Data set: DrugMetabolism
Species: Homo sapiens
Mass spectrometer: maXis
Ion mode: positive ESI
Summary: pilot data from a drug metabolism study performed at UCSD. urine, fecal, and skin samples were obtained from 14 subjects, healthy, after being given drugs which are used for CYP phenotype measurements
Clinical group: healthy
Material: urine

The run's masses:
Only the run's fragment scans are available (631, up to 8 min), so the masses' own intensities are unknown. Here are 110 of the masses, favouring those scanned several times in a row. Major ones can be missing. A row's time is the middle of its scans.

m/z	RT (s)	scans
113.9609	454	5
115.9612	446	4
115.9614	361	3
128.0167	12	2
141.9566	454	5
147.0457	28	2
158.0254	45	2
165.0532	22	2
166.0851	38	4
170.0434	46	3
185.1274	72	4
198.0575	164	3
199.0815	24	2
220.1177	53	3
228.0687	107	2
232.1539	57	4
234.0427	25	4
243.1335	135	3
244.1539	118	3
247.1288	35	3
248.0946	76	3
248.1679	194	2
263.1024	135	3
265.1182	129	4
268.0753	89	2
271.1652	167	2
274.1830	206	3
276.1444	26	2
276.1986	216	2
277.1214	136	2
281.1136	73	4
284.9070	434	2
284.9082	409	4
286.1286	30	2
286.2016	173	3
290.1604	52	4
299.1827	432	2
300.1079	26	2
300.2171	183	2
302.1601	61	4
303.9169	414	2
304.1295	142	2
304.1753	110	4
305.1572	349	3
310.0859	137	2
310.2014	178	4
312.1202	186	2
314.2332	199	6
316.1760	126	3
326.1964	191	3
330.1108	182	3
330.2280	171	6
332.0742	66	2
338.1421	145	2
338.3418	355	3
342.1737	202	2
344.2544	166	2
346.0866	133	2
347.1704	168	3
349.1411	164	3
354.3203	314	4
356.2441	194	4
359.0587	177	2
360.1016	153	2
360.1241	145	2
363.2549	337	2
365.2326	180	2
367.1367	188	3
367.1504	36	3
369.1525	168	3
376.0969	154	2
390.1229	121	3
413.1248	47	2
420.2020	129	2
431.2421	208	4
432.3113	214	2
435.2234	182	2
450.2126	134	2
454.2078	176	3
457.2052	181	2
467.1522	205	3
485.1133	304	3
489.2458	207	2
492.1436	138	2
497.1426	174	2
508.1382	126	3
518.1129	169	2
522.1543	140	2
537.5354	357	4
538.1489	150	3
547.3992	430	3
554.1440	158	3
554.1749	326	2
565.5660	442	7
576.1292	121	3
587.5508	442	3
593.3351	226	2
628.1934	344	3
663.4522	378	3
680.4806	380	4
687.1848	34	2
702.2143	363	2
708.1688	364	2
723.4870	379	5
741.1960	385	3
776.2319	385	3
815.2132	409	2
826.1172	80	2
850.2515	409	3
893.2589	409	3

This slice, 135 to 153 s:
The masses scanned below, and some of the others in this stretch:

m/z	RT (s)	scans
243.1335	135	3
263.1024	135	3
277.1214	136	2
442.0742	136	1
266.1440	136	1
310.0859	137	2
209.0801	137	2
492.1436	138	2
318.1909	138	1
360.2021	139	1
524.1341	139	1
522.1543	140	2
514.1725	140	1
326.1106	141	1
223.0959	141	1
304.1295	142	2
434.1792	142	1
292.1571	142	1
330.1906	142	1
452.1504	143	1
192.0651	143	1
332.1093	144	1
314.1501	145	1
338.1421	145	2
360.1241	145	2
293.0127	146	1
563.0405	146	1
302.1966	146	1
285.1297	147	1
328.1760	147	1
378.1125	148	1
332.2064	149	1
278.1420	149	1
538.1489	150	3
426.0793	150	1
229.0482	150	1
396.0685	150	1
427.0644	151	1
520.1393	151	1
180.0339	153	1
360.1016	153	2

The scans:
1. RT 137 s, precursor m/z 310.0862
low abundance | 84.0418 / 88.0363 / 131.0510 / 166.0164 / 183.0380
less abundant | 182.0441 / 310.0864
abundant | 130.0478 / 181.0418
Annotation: Losses from the precursor: C5H7NO3 to 181.0418. Ranked ion formulas (unconfirmed): C13H16N3O4S+, score 0.74. The first would be C13H15N3O4S as [M+H]+. Under C13H16N3O4S+: fragment formulas: 181.0418 C8H9N2OS+, 130.0478 C5H8NO3+.

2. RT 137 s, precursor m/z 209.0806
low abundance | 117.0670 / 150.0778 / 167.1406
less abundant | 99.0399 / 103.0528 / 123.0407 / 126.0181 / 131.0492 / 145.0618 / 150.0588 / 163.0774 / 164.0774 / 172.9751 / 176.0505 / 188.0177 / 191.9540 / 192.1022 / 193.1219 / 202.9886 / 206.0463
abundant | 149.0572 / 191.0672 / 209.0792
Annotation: Losses from the precursor: C2H4O2 to 149.0572. Composition C11H13O4+; not identified further. This scan alone may not settle the call. (p = 0.98)

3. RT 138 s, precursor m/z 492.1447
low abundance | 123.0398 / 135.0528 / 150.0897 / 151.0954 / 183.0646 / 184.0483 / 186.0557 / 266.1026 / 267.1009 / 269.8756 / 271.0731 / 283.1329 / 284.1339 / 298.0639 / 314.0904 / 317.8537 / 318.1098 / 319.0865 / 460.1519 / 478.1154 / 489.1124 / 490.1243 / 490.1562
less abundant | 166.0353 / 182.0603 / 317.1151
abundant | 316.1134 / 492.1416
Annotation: Losses from the precursor: C6H8O6 to 316.1134. Peaks explained: 151.0954 C6H15O4+, 150.0897 C9H12NO+, 135.0528 C7H7N2O+. Best ion formula, uncertain: C22H26N3O8S+. (p = 0.70).
Ranked candidates for C22H25N3O8S [M+H]+:
- 0.17 COc1c(C)cnc(CSc2nc3ccc(OC4OC(C(=O)O)C(O)C(O)C4O)cc3[nH]2)c1C (in silico)
- 0.83 something else

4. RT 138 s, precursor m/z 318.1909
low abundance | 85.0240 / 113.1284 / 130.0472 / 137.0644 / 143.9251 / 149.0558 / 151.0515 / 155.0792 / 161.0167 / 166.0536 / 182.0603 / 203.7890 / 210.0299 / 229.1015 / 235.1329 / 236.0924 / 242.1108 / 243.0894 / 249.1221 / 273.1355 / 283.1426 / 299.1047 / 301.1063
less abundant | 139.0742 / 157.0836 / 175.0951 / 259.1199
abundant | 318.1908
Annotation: Best ion formula, uncertain: C15H28NO6+. This scan alone may not settle the call.

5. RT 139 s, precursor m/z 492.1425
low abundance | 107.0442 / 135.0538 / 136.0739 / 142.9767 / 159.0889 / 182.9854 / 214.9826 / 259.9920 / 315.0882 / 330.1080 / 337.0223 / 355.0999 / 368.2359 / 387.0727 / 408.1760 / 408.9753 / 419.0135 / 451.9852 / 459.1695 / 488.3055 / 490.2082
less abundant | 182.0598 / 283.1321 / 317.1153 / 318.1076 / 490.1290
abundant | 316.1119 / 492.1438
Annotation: Losses from the precursor: C6H8O6 to 316.1119. Ranked ion formulas (unconfirmed): C22H26N3O8S+, score 0.08.

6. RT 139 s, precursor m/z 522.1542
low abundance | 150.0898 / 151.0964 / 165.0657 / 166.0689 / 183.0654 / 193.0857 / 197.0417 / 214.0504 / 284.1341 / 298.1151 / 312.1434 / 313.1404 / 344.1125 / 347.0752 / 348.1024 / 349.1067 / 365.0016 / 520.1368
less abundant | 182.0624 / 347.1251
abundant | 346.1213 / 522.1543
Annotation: Losses from the precursor: C6H8O6 to 346.1213. Ion C23H28N3O9S+, likely [M+H]+ of C23H27N3O9S; structure open. (p = 0.75)

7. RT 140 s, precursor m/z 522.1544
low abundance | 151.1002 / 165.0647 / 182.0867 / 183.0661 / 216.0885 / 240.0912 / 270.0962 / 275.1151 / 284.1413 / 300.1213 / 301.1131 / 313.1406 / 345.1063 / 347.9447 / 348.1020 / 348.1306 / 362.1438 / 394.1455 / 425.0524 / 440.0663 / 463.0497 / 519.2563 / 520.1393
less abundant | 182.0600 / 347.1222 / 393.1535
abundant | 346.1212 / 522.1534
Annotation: Losses from the precursor: C6H8O6 to 346.1212. Ion C23H28N3O9S+, likely [M+H]+ of C23H27N3O9S; structure open. (p = 0.72) Class: Organooxygen compounds. This scan alone may not settle the call.

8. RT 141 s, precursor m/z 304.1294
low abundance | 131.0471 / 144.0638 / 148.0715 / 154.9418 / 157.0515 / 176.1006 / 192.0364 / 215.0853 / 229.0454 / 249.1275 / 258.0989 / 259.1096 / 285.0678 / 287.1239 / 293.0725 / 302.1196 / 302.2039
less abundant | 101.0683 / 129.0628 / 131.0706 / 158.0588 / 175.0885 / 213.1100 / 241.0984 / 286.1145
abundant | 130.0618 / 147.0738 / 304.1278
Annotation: [M+H]+ of C15H17N3O4; best candidate, uncertain: indol-3-ylacetylglutamine, NC(=O)CCC(NC(=O)Cc1c[nH]c2ccccc12)C(=O)O. (p = 0.63).
Ranked candidates for C15H17N3O4 [M+H]+:
- 0.63 indol-3-ylacetylglutamine, NC(=O)CCC(NC(=O)Cc1c[nH]c2ccccc12)C(=O)O
- 0.05 NC(=O)CCC(NC(=O)Cc1cc2ccccc2[nH]1)C(=O)O
- 0.32 something else

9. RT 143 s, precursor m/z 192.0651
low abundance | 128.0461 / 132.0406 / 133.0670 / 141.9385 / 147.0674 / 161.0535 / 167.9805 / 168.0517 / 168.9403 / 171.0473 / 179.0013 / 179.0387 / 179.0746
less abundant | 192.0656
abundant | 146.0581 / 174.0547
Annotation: Losses from the precursor: H2O to 174.0547, CH2O2 to 146.0581. Likely (2-oxo-2,3-dihydro-1H-indol-3-yl)acetic acid, O=C(O)CC1C(O)=Nc2ccccc21 (C10H9NO3, [M+H]+). (p = 0.77). Class: Indoles and derivatives.
Ranked candidates for C10H9NO3 [M+H]+:
- 0.77 (2-oxo-2,3-dihydro-1H-indol-3-yl)acetic acid, O=C(O)CC1C(O)=Nc2ccccc21
- 0.03 4-hydroxy-1,2-dihydroquinoline-2-carboxylic acid, O=C(O)C1C=C(O)c2ccccc2N1
- 0.20 something else

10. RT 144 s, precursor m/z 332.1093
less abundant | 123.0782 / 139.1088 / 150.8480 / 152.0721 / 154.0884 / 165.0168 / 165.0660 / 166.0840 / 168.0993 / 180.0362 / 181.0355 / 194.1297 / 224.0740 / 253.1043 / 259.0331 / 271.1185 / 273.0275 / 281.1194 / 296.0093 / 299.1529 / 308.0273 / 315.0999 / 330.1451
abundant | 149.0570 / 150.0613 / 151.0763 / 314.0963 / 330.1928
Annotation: Losses from the precursor: H2O to 314.0963. [M+H]+ of C16H17N3O3S; best candidate, uncertain: COc1c(C)cnc(CS(=O)c2nc3ccc(O)cc3[nH]2)c1C. This scan alone may not settle the call. (p = 0.59).
Ranked candidates for C16H17N3O3S [M+H]+:
- 0.59 COc1c(C)cnc(CS(=O)c2nc3ccc(O)cc3[nH]2)c1C
- 0.41 something else

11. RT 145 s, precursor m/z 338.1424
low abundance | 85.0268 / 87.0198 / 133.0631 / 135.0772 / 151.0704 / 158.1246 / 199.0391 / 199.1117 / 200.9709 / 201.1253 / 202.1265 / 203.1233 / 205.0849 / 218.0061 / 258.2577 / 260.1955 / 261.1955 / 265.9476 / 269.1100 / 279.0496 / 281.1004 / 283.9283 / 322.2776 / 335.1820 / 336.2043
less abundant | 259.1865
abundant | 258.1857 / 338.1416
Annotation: Losses from the precursor: SO3 to 258.1857. Ion C17H24NO4S+, likely [M+H]+ of C17H23NO4S; structure open. This scan alone may not settle the call. (p = 0.90).
Ranked candidates for C17H23NO4S [M+H]+:
- 0.13 CN1CCC23CCCCC2C1Cc1ccc(OS(=O)(=O)O)cc13 (in silico)
- 0.87 something else

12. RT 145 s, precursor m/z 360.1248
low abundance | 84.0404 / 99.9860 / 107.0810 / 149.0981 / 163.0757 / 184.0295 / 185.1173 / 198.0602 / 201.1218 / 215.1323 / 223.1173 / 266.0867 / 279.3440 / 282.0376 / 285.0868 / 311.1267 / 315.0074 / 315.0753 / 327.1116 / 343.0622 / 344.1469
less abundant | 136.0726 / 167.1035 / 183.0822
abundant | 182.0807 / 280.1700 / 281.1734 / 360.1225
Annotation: Elutes with scan 11, and the two masses fit one molecule, C17H23NO4S, as [M+H]+ there and [M+Na]+ here. Without that clue: Ranked ion formulas (unconfirmed): C19H22NO4S+, score 0.32.

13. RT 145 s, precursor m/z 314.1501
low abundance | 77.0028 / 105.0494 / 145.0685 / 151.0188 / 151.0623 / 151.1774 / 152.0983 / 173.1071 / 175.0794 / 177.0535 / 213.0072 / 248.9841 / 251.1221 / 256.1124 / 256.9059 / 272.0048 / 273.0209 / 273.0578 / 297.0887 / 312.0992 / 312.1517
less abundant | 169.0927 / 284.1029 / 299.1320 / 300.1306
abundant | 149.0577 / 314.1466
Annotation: Ranked ion formulas (unconfirmed): C17H20N3O3+, score 0.32.

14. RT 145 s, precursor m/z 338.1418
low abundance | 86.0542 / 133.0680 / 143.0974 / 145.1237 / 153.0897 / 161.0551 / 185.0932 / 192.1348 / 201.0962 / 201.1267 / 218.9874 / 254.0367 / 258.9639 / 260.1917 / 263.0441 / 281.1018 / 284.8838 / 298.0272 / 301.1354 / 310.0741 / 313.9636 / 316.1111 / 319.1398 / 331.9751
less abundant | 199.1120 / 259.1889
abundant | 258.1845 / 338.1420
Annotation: Losses from the precursor: SO3 to 258.1845. Ion C17H24NO4S+, likely [M+H]+ of C17H23NO4S; structure open. This scan alone may not settle the call. (p = 0.90).
Ranked candidates for C17H23NO4S [M+H]+:
- 0.13 CN1CCC23CCCCC2C1Cc1ccc(OS(=O)(=O)O)cc13 (in silico)
- 0.87 something else

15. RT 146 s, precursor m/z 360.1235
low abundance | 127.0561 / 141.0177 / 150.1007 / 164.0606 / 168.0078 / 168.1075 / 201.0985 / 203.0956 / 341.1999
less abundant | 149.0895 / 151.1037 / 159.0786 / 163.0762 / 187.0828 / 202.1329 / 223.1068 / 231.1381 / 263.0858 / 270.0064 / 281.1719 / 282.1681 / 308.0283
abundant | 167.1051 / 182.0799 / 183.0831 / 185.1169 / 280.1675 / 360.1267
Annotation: Comes out with scan 11, and together they fit one molecule, C17H23NO4S, as [M+H]+ there and [M+Na]+ here. From this scan alone: Losses from the precursor: SO3 to 280.1675. Small ions: 149.0895 C5H13N2O3+. Ranked ion formulas (unconfirmed): C19H22NO4S+, score 0.08.

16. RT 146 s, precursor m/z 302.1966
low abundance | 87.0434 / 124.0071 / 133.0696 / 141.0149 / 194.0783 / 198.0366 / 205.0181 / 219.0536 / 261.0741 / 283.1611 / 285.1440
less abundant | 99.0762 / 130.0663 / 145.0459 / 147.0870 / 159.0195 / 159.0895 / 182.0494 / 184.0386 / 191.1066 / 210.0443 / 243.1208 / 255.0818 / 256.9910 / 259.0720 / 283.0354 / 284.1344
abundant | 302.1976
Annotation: Losses from the precursor: C3H9N to 243.1208. Small ions: 87.0434 C4H7O2+.

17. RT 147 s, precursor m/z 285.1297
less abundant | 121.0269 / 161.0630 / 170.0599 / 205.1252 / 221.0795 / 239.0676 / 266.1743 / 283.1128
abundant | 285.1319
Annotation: Composition C12H22NaO6+; not identified further. This ion alone may not settle the call.

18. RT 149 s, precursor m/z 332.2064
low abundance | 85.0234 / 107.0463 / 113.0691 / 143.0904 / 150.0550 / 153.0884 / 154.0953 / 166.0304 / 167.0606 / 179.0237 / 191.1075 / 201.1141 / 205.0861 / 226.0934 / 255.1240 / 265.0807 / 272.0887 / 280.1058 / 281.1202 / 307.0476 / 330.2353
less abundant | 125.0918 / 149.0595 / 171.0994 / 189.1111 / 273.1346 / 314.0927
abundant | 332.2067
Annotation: Tentatively the lipid CAR 9:1;O2 (C16H29NO6, [M+H]+). This scan alone may not settle the call. (p = 0.66)

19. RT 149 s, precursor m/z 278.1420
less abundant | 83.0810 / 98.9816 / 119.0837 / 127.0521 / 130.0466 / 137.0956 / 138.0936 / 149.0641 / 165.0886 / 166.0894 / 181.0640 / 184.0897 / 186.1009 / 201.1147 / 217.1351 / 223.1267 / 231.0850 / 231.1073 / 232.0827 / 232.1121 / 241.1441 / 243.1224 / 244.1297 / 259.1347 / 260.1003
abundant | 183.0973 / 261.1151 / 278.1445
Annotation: Losses from the precursor: NH3 to 261.1151. Ion C12H24NO4S+, likely [M+NH4]+ of C12H20O4S; structure open. This scan alone may not settle the call. (p = 0.89)

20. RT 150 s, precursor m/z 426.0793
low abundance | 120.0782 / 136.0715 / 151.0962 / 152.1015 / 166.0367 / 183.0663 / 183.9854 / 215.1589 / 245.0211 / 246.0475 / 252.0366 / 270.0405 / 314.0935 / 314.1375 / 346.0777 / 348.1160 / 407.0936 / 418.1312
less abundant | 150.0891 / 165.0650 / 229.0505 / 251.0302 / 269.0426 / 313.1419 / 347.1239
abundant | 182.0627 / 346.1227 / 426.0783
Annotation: Losses from the precursor: SO3 to 346.1227. Ion C17H20N3O6S2+, likely [M+H]+ of C17H19N3O6S2; structure open. This scan alone may not settle the call. (p = 0.74)

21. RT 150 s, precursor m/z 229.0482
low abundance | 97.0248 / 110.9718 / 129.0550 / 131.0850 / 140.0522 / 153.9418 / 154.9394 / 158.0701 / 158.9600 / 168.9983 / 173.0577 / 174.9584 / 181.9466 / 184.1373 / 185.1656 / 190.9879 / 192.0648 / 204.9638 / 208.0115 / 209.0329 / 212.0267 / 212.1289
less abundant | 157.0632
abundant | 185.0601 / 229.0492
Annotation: Tentatively Urolithin, O=c1oc2cc(O)ccc2c2ccc(O)cc12 or a related isomer (C13H8O4, [M+H]+).

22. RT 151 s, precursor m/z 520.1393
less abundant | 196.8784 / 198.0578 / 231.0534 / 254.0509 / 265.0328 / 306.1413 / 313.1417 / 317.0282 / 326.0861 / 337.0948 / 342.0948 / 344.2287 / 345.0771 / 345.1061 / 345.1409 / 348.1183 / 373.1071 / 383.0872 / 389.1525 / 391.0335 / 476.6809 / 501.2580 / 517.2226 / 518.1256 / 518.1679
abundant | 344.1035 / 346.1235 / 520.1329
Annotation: Losses from the precursor: C6H8O6 to 344.1035. Best ion formula, uncertain: C23H26N3O9S+. This ion alone may not settle the call. (p = 0.85)

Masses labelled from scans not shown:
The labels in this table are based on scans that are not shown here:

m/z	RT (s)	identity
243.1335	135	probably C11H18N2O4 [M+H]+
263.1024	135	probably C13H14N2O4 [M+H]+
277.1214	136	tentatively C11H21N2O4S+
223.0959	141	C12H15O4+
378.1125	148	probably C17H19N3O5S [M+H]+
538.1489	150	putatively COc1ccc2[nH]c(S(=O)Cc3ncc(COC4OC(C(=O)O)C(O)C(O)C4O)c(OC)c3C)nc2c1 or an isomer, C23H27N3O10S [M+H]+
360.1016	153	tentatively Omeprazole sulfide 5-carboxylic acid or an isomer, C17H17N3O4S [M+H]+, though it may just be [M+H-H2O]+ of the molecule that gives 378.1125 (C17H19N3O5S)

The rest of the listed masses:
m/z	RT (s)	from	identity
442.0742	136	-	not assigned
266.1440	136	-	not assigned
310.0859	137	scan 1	not assigned
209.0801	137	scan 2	probably C11H13O4+
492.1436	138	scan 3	tentatively C22H26N3O8S+
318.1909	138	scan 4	tentatively C15H28NO6+
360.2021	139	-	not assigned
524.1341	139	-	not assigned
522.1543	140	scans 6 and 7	probably C23H27N3O9S [M+H]+
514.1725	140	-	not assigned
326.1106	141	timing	probably [M+Na]+ of the molecule that gives 304.1295 (tentatively indol-3-ylacetylglutamine)
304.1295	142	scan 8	tentatively indol-3-ylacetylglutamine, C15H17N3O4 [M+H]+
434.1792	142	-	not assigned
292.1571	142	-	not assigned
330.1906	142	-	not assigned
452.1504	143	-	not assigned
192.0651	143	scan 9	likely (2-oxo-2,3-dihydro-1H-indol-3-yl)acetic acid, C10H9NO3 [M+H]+
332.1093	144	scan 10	tentatively COc1c(C)cnc(CS(=O)c2nc3ccc(O)cc3[nH]2)c1C, C16H17N3O3S [M+H]+
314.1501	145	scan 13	not assigned
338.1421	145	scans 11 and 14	probably C17H23NO4S [M+H]+
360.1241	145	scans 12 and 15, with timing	probably [M+Na]+ of the molecule that gives 338.1421 (C17H23NO4S)
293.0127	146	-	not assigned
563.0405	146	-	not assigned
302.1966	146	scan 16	not assigned
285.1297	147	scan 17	probably C12H22NaO6+
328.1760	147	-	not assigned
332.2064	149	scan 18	tentatively CAR 9:1;O2, C16H29NO6 [M+H]+
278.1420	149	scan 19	probably C12H20O4S [M+NH4]+
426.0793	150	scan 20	probably C17H19N3O6S2 [M+H]+
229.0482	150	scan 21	tentatively Urolithin or an isomer, C13H8O4 [M+H]+
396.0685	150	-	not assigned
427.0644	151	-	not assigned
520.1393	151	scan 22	tentatively C23H26N3O9S+
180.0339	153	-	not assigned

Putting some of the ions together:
- At 142 s, 2 masses probably come from one molecule, tentatively indol-3-ylacetylglutamine (C15H17N3O4): 304.1295 [M+H]+ and 326.1106 [M+Na]+.
- At 145 s, 2 masses probably come from one molecule, C17H23NO4S: 338.1421 [M+H]+ and 360.1241 [M+Na]+.